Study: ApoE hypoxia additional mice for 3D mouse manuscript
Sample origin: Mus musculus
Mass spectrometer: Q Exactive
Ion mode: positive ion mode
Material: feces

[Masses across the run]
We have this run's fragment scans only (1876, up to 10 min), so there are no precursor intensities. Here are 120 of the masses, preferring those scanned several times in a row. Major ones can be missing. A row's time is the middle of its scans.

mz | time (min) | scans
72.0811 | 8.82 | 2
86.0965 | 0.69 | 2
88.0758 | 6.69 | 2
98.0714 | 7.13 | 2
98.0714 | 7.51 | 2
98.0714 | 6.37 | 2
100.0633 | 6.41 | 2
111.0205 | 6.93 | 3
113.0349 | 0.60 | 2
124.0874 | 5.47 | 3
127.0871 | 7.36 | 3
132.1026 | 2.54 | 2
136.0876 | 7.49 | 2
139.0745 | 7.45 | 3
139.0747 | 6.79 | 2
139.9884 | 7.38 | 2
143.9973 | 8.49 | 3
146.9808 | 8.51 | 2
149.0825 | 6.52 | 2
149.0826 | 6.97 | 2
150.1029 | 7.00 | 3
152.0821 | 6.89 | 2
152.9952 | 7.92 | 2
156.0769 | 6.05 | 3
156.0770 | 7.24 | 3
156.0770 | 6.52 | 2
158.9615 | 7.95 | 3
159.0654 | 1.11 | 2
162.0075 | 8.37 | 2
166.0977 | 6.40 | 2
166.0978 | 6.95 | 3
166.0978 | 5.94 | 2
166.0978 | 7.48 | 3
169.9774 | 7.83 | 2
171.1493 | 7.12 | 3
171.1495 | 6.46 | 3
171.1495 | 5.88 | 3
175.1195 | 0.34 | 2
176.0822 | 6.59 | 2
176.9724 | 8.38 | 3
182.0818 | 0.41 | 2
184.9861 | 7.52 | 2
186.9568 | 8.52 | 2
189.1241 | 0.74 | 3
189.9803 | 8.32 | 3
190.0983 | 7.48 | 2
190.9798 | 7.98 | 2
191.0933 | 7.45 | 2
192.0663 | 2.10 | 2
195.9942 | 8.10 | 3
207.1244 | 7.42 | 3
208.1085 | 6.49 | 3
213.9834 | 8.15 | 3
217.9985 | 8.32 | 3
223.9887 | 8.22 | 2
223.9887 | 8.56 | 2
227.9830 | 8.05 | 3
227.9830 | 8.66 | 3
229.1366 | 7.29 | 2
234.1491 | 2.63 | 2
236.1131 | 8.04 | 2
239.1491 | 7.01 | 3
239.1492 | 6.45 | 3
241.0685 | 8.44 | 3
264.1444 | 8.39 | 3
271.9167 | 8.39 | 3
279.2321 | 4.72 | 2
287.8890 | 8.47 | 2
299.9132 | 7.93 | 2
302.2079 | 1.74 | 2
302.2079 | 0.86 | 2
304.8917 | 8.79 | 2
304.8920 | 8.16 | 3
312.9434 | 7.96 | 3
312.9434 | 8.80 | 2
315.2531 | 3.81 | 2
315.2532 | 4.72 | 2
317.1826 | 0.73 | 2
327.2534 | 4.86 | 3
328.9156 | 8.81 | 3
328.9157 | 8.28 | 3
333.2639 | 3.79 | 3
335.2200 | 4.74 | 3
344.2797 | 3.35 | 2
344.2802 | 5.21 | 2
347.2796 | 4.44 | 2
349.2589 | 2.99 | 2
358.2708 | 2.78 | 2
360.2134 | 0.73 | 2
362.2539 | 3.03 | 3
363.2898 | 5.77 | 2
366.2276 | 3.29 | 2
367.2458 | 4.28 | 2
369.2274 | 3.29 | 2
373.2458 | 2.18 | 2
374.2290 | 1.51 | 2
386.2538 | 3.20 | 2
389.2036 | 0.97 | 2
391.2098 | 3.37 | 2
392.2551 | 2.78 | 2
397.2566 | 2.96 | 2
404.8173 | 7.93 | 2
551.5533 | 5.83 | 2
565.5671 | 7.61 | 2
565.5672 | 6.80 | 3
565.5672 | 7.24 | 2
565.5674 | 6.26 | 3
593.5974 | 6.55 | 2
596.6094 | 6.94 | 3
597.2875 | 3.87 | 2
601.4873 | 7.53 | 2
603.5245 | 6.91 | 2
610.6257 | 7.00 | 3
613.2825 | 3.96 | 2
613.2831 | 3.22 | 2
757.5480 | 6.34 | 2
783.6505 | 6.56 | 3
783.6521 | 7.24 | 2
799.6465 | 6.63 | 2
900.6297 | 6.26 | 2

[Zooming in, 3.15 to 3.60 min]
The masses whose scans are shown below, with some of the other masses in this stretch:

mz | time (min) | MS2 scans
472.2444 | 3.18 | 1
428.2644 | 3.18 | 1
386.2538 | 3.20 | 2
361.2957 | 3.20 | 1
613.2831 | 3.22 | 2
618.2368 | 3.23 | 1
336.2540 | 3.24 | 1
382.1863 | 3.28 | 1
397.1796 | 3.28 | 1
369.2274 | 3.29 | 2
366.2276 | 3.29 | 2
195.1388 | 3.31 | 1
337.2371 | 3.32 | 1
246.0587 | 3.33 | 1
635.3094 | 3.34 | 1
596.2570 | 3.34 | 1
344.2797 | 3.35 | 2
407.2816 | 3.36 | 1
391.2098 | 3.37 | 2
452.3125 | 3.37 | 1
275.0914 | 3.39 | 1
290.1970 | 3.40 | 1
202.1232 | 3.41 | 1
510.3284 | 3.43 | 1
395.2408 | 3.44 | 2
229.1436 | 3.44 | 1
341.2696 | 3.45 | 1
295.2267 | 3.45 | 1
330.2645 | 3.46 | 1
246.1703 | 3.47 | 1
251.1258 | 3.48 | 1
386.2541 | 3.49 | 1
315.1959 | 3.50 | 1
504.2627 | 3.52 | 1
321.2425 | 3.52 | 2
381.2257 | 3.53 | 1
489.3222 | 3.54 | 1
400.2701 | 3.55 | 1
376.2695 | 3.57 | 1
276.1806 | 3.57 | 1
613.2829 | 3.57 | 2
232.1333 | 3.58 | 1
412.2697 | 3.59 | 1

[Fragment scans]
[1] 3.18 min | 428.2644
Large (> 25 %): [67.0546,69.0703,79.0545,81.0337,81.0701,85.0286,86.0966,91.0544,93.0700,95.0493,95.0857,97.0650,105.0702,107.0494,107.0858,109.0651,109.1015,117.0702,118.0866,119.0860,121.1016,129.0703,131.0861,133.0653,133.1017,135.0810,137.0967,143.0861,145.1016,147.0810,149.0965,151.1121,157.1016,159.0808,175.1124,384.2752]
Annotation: The ion is C22H38NO7+.

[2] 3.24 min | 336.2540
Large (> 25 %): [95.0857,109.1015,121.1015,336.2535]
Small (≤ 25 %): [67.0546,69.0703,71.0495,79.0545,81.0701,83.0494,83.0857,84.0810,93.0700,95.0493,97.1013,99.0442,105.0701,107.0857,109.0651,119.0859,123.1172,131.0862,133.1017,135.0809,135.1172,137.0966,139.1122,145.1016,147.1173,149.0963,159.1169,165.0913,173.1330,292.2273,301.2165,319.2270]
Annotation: The ion is C20H34NO3+.

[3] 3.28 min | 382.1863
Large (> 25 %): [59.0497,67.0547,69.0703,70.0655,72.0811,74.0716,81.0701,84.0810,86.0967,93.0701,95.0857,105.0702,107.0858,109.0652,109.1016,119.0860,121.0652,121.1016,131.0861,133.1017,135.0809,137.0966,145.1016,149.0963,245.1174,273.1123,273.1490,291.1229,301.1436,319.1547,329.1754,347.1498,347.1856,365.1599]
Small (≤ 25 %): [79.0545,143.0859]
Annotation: The ion is C19H28NO7+.

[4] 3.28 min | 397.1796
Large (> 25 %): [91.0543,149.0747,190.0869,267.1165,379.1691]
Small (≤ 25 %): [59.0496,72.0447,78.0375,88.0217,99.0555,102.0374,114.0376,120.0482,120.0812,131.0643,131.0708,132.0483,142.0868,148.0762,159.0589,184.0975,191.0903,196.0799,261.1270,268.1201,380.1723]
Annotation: C19H29N2O5S+; most likely C19H28N2O5S as [M+H]+. No structure assigned.
Candidates for C19H28N2O5S [M+H]+, with the chance of each:
  CC(C)(CO)C(O)C(=O)NCCC(=O)NCCSC(=O)Cc1ccccc1 (in silico), p=0.21
  other, p=0.79

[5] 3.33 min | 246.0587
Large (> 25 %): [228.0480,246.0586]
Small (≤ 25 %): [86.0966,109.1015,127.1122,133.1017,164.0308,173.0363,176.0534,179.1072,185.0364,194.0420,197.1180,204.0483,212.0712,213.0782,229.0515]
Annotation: C13H12NO2S+; most likely C13H11NO2S as [M+H]+. No structure assigned.

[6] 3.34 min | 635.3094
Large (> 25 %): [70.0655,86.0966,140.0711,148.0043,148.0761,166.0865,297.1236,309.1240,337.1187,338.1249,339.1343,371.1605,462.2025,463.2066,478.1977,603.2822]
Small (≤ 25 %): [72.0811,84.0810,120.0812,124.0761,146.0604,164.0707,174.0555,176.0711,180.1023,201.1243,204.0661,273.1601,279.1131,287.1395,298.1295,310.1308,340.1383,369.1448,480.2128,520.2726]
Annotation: C34H43N4O8+; most likely C34H42N4O8 as [M+H]+. No structure assigned. Likely class: Tetrapyrroles and derivatives.
Candidates for C34H42N4O8 [M+H]+, with the chance of each:
  CCC1=C(C)C(Cc2[nH]c(C3c4[nH]c(CC5NC(=O)C(C)=C5CCO)c(C)c4C(=O)C3C(=O)OC)c(CCC(=O)O)c2C)NC1=O (in silico), p=0.12
  other, p=0.88

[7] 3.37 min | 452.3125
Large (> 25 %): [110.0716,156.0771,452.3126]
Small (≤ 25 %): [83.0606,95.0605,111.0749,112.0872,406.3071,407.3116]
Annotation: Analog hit: FA 18:2 amide of histidine | [M+H]+ | delta +34.0055 | +H2O2. Ion C24H42N3O5+, neutral C24H41N3O5. Probably two hydroxyls across a double bond; the site is not known. The scaffold is a hypothesis.

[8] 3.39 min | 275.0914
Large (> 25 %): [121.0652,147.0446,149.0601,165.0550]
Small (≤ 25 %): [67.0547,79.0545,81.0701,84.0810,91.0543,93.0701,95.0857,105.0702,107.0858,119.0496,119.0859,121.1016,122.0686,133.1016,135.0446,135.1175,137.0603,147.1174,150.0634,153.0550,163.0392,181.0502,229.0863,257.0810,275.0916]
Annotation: C15H15O5+; most likely C15H14O5 as [M+H]+. No structure assigned.
Candidates for C15H14O5 [M+H]+, with the chance of each:
  3'-Hydroxy-O-desmethylangolensin, CC(C(=O)c1ccc(O)c(O)c1O)c1ccc(O)cc1, p=0.18
  5'-Hydroxy-O-desmethylangolensin, CC(C(=O)c1cc(O)c(O)cc1O)c1ccc(O)cc1, p=0.17
  6'-Hydroxy-O-desmethylangolensin, CC(C(=O)c1c(O)cc(O)cc1O)c1ccc(O)cc1, p=0.05
  2,5-dihydroxy-4-[1-(4-hydroxyphenyl)ethyl]benzoic acid, CC(c1ccc(O)cc1)c1cc(O)c(C(=O)O)cc1O, p=0.04
  other, p=0.56

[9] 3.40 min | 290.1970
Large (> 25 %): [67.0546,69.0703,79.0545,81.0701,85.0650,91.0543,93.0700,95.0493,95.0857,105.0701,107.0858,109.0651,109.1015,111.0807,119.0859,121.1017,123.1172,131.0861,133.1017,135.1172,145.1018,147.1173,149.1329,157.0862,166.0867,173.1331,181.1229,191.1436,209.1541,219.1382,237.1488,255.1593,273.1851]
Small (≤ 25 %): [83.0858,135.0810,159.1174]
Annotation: C14H28NO5+; most likely C14H24O5 as [M+NH4]+. No structure assigned.

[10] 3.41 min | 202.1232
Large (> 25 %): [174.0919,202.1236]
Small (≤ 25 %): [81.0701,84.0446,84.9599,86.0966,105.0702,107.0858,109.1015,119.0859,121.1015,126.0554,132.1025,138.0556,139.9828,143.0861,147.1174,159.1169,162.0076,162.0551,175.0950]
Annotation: C13H16NO+; most likely C13H15NO as [M+H]+. No structure assigned.

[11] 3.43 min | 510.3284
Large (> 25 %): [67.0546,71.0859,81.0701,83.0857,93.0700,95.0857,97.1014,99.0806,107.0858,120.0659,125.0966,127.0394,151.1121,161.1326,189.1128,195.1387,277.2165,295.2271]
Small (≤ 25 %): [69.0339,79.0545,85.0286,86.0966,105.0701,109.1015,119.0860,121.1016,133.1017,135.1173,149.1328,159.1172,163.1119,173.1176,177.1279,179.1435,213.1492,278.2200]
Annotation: The ion is C24H48NO10+.

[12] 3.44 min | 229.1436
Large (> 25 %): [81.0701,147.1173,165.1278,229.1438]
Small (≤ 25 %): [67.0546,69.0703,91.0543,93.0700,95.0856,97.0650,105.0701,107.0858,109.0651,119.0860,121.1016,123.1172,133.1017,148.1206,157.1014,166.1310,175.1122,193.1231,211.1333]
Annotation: Level 3: C12H20O4 | [M+H]+ | FA 12:2;O2 or isomer. The places of the oxygens and of any double bond are not determined. (fatty acid)

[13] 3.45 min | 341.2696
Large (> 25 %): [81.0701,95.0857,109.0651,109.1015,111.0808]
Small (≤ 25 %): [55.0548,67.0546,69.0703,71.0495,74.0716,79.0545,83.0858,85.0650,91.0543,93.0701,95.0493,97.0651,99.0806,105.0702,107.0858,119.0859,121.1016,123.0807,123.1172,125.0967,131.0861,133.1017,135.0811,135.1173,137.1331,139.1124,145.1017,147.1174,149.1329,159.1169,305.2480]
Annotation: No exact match. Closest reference: FA 18:2;O ([M+H]+ 297.2424), shifted by +44.0262 (+C2H4O). So [M+H]+ of C20H36O4. Treat the relationship as a lead only.

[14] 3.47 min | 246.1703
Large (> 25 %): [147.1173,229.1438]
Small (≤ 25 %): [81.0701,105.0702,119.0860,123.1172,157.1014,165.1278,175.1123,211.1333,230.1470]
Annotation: Appears at about the same time as scan 12, and the two masses fit one molecule, C12H20O4, as [M+H]+ there and [M+NH4]+ here. The ion is then C12H24NO4+.

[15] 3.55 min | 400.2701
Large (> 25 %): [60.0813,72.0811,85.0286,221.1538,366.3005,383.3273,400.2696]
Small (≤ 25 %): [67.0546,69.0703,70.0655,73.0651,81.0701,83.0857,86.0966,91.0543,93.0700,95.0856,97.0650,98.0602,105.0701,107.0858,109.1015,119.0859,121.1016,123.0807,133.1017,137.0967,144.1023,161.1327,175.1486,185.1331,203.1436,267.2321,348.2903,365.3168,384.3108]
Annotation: Level 3: CAR 14:2;O2 | C21H37NO6 | [M+H]+.

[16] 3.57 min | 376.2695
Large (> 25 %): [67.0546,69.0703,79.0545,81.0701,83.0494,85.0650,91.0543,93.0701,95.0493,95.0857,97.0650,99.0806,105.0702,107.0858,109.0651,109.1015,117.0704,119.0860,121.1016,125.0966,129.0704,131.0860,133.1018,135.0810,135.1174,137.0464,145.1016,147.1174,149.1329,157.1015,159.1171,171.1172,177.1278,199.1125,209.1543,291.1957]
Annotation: C19H38NO6+; most likely C19H34O6 as [M+NH4]+. No structure assigned.

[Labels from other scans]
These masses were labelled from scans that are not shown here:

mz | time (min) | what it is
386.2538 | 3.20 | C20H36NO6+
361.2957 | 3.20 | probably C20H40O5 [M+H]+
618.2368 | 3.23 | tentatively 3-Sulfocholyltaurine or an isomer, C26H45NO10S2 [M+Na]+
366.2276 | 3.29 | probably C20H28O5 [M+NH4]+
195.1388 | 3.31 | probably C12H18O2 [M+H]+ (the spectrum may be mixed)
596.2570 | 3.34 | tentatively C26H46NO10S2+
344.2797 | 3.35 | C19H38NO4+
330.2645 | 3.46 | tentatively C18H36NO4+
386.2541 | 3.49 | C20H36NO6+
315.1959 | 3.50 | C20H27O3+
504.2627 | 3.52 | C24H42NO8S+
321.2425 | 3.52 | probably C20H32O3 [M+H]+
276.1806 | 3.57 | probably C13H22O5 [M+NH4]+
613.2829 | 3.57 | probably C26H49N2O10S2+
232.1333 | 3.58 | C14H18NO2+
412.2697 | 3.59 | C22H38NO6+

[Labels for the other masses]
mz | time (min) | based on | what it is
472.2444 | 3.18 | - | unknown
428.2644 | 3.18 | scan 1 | C22H38NO7+
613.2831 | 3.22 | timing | probably [M+NH4]+ of the molecule that gives 618.2368 (tentatively 3-Sulfocholyltaurine or an isomer)
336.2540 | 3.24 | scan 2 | C20H34NO3+
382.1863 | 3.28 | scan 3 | C19H28NO7+
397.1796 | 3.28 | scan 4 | probably C19H28N2O5S [M+H]+
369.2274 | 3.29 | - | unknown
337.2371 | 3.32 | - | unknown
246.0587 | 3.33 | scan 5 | probably C13H11NO2S [M+H]+
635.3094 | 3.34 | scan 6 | probably C34H42N4O8 [M+H]+
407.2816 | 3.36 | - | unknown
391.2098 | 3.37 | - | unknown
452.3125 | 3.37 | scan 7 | probably C24H41N3O5 [M+H]+
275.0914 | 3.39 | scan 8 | probably C15H14O5 [M+H]+
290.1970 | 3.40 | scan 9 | probably C14H24O5 [M+NH4]+
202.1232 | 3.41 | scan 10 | probably C13H15NO [M+H]+
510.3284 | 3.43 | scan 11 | C24H48NO10+
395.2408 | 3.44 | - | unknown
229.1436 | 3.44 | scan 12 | tentatively FA 12:2;O2 or an isomer, C12H20O4 [M+H]+
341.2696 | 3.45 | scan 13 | probably C20H36O4 [M+H]+
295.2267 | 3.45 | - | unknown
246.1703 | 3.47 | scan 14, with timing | probably [M+NH4]+ of the molecule that gives 229.1436 (tentatively FA 12:2;O2 or an isomer)
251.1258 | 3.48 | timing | probably [M+Na]+ of the molecule that gives 229.1436 (tentatively FA 12:2;O2 or an isomer)
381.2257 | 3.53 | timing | probably [M+Na]+ of the molecule that gives 376.2695 (C19H34O6)
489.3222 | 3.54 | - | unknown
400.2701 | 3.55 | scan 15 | CAR 14:2;O2, C21H37NO6 [M+H]+
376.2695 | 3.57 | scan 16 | probably C19H34O6 [M+NH4]+

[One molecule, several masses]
- At 3.23 min, 2 masses probably come from one molecule, tentatively 3-Sulfocholyltaurine or an isomer (C26H45NO10S2): 618.2368 [M+Na]+ and 613.2831 [M+NH4]+.
- At 3.44 min, 3 masses probably come from one molecule, tentatively FA 12:2;O2 or an isomer (C12H20O4): 229.1436 [M+H]+, 251.1258 [M+Na]+ and 246.1703 [M+NH4]+.
- At 3.57 min, 2 masses probably come from one molecule, C19H34O6: 376.2695 [M+NH4]+ and 381.2257 [M+Na]+.